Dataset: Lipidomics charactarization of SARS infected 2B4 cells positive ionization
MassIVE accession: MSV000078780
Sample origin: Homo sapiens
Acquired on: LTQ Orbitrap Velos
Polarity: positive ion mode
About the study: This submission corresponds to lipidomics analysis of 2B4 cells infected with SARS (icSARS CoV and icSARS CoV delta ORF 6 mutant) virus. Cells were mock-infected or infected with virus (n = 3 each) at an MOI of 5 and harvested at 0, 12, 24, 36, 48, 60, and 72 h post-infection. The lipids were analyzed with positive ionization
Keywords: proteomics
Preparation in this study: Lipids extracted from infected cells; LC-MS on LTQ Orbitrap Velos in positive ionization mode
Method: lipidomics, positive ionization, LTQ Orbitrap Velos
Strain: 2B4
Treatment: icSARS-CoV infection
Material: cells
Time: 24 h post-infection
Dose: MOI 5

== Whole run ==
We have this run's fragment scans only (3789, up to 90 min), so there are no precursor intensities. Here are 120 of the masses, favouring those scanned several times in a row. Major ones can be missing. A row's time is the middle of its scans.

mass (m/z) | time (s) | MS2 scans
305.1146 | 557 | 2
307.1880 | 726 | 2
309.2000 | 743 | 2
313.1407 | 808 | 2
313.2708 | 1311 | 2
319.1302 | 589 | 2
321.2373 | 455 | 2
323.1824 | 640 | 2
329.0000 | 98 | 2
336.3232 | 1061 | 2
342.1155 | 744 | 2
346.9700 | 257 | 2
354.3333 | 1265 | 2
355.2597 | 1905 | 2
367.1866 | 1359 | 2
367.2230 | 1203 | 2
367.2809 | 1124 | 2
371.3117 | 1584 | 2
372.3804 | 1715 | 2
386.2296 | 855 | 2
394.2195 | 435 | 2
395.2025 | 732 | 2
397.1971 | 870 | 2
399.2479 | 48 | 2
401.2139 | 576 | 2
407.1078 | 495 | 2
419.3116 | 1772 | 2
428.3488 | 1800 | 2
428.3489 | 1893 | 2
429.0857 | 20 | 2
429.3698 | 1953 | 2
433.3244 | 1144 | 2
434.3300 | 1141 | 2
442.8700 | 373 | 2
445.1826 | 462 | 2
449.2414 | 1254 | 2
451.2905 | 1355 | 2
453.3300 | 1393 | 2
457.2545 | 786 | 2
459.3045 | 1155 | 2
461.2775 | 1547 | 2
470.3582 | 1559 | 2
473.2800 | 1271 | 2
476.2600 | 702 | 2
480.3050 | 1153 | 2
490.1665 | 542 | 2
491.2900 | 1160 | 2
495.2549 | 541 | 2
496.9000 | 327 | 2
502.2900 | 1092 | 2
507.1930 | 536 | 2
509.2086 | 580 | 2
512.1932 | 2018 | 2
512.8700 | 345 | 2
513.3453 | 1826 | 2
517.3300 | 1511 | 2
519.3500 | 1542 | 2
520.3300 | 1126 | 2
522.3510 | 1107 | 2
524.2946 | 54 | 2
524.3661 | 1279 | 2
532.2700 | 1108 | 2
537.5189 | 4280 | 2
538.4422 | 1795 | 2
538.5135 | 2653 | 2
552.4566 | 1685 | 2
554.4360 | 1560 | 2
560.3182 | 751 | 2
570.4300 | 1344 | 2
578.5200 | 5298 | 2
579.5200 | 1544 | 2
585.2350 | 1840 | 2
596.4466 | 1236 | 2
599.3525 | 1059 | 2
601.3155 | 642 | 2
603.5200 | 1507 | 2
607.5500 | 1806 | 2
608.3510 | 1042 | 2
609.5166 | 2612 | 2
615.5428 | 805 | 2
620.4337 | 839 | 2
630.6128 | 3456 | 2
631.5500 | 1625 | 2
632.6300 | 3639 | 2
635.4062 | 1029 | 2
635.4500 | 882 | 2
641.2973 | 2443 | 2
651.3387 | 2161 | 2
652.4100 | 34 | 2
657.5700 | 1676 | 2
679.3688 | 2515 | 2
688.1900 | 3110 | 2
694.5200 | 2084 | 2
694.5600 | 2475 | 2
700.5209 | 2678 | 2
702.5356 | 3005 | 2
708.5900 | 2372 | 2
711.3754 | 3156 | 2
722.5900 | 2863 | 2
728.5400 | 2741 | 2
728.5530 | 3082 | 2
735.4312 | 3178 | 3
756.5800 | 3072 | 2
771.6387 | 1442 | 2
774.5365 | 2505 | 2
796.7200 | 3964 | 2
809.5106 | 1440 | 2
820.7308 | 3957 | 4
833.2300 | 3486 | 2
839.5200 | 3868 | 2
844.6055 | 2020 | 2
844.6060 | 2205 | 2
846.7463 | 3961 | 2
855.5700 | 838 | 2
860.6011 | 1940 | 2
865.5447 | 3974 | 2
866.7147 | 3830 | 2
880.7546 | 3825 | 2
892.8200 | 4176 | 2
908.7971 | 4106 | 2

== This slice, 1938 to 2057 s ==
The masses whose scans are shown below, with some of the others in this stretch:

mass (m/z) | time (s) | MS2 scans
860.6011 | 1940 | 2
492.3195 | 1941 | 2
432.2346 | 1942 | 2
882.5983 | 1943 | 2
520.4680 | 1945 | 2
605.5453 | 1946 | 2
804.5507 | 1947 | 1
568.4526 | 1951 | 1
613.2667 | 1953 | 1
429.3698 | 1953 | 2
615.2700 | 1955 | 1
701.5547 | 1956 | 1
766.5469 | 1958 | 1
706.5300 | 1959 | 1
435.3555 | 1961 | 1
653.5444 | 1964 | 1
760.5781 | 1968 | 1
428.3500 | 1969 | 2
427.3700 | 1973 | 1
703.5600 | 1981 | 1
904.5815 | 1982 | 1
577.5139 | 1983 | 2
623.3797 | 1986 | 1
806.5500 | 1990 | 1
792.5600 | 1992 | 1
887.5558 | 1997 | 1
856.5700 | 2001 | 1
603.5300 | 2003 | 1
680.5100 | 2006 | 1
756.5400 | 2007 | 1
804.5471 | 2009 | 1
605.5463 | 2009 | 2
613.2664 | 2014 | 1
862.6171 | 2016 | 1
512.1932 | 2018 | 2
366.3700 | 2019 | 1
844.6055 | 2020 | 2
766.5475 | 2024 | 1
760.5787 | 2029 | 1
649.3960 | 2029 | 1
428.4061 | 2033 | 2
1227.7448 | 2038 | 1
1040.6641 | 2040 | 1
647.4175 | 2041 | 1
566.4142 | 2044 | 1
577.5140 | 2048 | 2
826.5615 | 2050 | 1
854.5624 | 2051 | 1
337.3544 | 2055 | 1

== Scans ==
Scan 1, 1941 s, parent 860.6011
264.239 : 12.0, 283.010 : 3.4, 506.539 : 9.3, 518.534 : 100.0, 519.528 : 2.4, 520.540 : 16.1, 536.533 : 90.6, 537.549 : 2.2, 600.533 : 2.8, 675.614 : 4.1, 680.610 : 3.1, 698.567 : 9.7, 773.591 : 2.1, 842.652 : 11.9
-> The ion is C46H86NO13+. This scan alone may not settle the call.

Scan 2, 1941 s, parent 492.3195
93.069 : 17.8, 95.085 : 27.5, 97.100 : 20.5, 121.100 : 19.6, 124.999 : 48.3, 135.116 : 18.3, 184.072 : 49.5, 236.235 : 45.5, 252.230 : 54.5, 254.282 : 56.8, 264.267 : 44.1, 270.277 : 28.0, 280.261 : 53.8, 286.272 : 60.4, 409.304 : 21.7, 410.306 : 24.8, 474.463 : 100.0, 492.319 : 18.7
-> Small ions: 135.116 C10H15+, 121.100 C9H13+, 97.100 C7H13+, 95.085 C7H11+, 93.069 C7H9+.

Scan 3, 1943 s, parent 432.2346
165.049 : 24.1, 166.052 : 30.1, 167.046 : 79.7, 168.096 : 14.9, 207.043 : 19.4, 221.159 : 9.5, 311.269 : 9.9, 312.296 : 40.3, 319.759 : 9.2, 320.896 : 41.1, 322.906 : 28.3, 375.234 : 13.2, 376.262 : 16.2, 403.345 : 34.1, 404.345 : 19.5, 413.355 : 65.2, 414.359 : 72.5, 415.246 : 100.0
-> Ion formula probably C24H34NO6+. This scan alone may not settle the call. Much of the strong signal is not assigned to this ion.

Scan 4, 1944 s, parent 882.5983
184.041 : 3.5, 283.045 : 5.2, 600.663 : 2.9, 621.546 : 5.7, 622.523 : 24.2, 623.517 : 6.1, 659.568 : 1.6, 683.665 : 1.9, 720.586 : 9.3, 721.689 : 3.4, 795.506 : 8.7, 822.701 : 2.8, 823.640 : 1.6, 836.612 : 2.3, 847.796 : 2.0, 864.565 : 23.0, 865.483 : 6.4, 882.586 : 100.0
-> Ion formula probably C45H89NO13P+. (p = 0.87). Class: Glycerophospholipids. This ion alone may not settle the call.
Annotated peaks:
864.565 = C45H85O13P+•
720.586 = C40H83NO7P+ (loss of C5H6O6)
659.568 = C39H80O5P+
623.517 = C38H71O6+
622.523 = C34H72NO8+
283.045 = C15H9NO5+•

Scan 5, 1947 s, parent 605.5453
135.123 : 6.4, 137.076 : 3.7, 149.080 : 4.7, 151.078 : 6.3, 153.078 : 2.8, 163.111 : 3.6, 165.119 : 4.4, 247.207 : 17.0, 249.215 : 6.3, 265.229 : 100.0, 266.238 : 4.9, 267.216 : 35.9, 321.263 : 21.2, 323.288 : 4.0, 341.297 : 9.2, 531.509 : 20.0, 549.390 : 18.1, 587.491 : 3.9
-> Ion formula probably C39H73O4+.

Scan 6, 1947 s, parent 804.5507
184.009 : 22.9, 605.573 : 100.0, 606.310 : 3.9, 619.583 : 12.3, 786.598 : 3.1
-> Ion formula probably C46H79NO8P+. This scan alone may not settle the call.

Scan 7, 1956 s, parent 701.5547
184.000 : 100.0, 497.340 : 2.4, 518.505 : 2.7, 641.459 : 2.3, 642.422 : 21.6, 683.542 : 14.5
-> Ion formula probably C39H78N2O6P+. This scan alone may not settle the call.

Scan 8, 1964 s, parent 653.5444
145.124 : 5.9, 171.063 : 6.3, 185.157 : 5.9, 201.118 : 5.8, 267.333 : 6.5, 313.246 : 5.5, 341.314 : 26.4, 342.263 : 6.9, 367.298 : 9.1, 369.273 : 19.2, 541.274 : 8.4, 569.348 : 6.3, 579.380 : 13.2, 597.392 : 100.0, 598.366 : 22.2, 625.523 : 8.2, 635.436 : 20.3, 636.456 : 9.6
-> Ion formula probably C43H73O4+. This scan alone may not settle the call. Much of the strong signal is not assigned to this ion.

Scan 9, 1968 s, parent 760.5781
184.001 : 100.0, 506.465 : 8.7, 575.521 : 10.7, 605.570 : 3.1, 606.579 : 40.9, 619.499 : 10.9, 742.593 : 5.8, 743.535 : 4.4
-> Ion formula probably C42H83NO8P+.

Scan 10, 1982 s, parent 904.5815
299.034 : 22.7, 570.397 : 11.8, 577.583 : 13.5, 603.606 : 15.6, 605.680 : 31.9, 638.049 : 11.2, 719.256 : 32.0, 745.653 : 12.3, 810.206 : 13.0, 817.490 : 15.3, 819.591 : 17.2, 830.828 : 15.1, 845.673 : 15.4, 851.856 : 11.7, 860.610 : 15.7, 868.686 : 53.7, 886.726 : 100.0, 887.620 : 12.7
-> Ion formula probably C47H87NO13P+. This scan alone may not settle the call. Much of the strong signal is not assigned to this ion.

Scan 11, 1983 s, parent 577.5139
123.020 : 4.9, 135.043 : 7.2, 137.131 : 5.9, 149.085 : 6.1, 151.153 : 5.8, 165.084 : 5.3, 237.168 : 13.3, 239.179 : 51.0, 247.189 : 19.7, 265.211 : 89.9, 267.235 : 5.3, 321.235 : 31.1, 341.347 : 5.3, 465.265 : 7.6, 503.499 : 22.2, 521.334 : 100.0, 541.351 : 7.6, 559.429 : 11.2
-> Ion formula probably C37H69O4+. This scan alone may not settle the call.

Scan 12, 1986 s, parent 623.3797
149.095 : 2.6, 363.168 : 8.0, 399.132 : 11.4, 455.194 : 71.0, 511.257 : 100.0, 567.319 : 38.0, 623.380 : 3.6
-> Mass differences fit C4H8 to 567.319. Candidate ion formulas, none certain: C38H56O5P+ 0.33.

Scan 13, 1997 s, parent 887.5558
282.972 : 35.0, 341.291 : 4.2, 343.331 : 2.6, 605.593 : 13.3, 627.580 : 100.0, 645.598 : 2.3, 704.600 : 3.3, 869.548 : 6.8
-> C45H85NaO13P+; most likely C45H85O13P as [M+Na]+. No structure assigned. (p = 0.89) Class: Glycerophospholipids. This scan alone may not settle the call.

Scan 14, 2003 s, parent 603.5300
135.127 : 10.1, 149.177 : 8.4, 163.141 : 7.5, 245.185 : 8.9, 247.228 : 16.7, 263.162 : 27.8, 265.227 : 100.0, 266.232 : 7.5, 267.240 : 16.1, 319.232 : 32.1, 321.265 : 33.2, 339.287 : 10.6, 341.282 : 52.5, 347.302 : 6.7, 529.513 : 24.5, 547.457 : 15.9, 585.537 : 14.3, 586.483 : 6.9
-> Ion formula probably C39H71O4+.

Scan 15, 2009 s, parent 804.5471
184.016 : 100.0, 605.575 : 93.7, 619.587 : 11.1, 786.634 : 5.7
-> Ion formula probably C46H79NO8P+. This scan alone may not settle the call.

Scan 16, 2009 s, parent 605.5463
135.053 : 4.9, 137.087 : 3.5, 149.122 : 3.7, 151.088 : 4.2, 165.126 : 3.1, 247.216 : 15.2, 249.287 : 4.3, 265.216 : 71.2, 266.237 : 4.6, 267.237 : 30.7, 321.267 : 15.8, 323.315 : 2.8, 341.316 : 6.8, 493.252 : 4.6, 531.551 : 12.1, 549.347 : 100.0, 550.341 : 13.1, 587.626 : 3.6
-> Ion formula probably C39H73O4+. This scan alone may not settle the call.

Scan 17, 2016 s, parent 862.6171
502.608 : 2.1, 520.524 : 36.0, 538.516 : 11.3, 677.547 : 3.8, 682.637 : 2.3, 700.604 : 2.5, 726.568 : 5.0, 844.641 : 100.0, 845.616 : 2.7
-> Ion formula probably C46H88NO13+. This scan alone may not settle the call. Much of the strong signal is not assigned to this ion.

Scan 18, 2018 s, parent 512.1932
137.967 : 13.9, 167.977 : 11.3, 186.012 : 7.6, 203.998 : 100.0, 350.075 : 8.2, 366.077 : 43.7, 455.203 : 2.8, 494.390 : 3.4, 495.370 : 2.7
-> Tentatively globo-H, CC(=O)NC1C(O)OC(CO)C(O)C1OC1OC(CO)C(O)C(O)C1OC1OC(C)C(O)C(O)C1O or a related isomer (C20H35NO15, [M+H-H2O]+). (p = 0.52). Class: Organooxygen compounds. This scan alone may not settle the call.
Structure candidates for C20H35NO15 [M+H-H2O]+, most likely first:
globo-H, CC(=O)NC1C(O)OC(CO)C(O)C1OC1OC(CO)C(O)C(O)C1OC1OC(C)C(O)C(O)C1O 28%
Glycan Le-X Trisaccharide, CC(=O)NC1C(O)OC(CO)C(OC2OC(CO)C(O)C(O)C2O)C1OC1OC(C)C(O)C(O)C1O 7%
Glycan Le-A Trisaccharide, CC(=O)NC1C(O)OC(CO)C(OC2OC(C)C(O)C(O)C2O)C1OC1OC(CO)C(O)C(O)C1O 5%
none of these 60%
Annotated peaks:
366.077 = C13H18O12+•

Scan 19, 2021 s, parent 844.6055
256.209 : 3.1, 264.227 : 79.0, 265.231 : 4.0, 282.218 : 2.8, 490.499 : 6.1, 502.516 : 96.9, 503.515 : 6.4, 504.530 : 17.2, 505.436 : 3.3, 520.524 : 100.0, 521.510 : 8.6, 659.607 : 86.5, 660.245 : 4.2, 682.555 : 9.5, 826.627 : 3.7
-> The ion is C46H86NO12+. This scan alone may not settle the call.

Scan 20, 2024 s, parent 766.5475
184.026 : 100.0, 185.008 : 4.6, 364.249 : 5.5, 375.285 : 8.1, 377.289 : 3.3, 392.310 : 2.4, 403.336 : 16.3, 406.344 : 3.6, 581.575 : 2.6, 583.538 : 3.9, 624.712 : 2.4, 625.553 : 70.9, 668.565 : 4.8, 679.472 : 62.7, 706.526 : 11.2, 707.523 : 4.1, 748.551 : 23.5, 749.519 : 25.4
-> Mass differences fit NH3 to 749.519, C2H4O2 to 706.526.

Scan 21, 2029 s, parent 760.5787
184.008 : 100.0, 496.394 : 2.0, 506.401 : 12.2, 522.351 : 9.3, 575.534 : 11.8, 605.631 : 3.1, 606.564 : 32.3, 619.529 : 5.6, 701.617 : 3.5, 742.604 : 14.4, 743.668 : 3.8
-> The ion is C42H83NO8P+. This scan alone may not settle the call.

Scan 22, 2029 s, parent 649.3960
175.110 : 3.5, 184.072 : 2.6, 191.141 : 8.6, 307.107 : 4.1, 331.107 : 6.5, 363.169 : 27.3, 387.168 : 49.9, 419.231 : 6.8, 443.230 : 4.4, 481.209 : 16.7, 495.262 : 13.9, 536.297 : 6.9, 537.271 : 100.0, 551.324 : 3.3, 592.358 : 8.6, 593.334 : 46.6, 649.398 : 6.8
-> Mass differences fit C4H8 to 593.334. Candidate ion formulas, none certain: C30H57N4O11+ 0.13.

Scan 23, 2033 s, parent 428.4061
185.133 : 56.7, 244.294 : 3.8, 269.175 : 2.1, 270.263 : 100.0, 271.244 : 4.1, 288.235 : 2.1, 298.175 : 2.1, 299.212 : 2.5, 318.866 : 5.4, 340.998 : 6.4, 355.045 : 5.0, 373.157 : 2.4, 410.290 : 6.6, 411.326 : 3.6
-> The ion is C26H54NO3+. This scan alone may not settle the call.

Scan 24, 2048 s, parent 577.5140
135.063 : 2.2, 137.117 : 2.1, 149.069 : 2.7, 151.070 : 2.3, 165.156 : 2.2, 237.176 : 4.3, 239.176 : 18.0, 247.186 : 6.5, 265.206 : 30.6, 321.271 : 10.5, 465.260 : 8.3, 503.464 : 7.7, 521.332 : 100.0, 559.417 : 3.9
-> Ion formula probably C37H69O4+. This scan alone may not settle the call. Much of the strong signal is not assigned to this ion.

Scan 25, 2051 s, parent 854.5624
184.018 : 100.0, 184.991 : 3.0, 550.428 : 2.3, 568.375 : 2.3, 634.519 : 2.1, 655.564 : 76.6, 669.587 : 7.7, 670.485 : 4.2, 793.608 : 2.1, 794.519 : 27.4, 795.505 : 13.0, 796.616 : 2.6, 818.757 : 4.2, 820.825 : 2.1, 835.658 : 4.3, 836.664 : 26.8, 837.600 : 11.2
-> Ion formula probably C50H81NO8P+. Much of the strong signal is not assigned to this ion.

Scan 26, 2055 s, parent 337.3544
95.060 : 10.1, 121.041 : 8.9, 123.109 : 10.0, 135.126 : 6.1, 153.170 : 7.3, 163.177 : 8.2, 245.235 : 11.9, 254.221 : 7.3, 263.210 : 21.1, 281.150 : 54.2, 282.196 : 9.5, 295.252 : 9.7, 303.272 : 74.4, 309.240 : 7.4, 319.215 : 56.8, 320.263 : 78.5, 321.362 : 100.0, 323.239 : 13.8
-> Ion formula probably C22H45N2+. This scan alone may not settle the call. Much of the strong signal is not assigned to this ion.

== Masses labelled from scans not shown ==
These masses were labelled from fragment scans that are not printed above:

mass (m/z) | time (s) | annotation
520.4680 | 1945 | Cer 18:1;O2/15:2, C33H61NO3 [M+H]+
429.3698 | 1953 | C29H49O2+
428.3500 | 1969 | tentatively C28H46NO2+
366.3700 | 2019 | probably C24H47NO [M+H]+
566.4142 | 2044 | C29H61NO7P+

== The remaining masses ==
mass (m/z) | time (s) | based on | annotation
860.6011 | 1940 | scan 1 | probably C46H86NO13+
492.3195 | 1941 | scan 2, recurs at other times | unknown (perhaps background, or a peak's tail)
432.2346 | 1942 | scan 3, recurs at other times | tentatively C24H34NO6+ (the spectrum may be mixed) (perhaps background, or a peak's tail)
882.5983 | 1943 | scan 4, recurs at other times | tentatively C45H89NO13P+ (perhaps background, or a peak's tail)
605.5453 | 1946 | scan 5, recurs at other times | tentatively C39H73O4+ (perhaps background, or a peak's tail)
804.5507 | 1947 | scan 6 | tentatively C46H79NO8P+
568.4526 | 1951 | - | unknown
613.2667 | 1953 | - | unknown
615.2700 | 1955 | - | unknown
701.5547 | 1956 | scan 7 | tentatively C39H78N2O6P+
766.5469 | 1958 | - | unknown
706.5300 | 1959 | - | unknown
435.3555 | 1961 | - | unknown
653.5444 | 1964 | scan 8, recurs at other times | tentatively C43H73O4+ (the spectrum may be mixed) (perhaps background, or a peak's tail)
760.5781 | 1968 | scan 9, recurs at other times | tentatively C42H83NO8P+ (perhaps background, or a peak's tail)
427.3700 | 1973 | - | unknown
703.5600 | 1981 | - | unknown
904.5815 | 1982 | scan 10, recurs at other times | tentatively C47H87NO13P+ (the spectrum may be mixed) (perhaps background, or a peak's tail)
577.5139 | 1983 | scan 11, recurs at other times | tentatively C37H69O4+ (perhaps background, or a peak's tail)
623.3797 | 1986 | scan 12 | unknown
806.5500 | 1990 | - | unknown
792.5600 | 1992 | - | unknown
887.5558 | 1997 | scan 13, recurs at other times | probably C45H85O13P [M+Na]+ (perhaps background, or a peak's tail)
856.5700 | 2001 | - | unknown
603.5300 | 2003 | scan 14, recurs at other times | tentatively C39H71O4+ (perhaps background, or a peak's tail)
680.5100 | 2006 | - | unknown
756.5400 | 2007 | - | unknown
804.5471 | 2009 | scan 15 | tentatively C46H79NO8P+
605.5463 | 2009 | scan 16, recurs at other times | tentatively C39H73O4+ (perhaps background, or a peak's tail)
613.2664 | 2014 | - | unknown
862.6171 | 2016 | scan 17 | tentatively C46H88NO13+ (the spectrum may be mixed)
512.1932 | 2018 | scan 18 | tentatively globo-H or an isomer, C20H35NO15 [M+H-H2O]+
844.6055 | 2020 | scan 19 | probably C46H86NO12+
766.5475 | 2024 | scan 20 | unknown
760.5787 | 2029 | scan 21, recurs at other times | probably C42H83NO8P+ (perhaps background, or a peak's tail)
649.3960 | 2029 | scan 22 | unknown
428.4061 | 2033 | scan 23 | probably C26H54NO3+
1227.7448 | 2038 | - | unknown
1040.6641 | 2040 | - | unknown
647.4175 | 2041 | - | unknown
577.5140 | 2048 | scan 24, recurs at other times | tentatively C37H69O4+ (the spectrum may be mixed) (perhaps background, or a peak's tail)
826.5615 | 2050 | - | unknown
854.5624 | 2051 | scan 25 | tentatively C50H81NO8P+ (the spectrum may be mixed)
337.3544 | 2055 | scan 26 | tentatively C22H45N2+ (the spectrum may be mixed)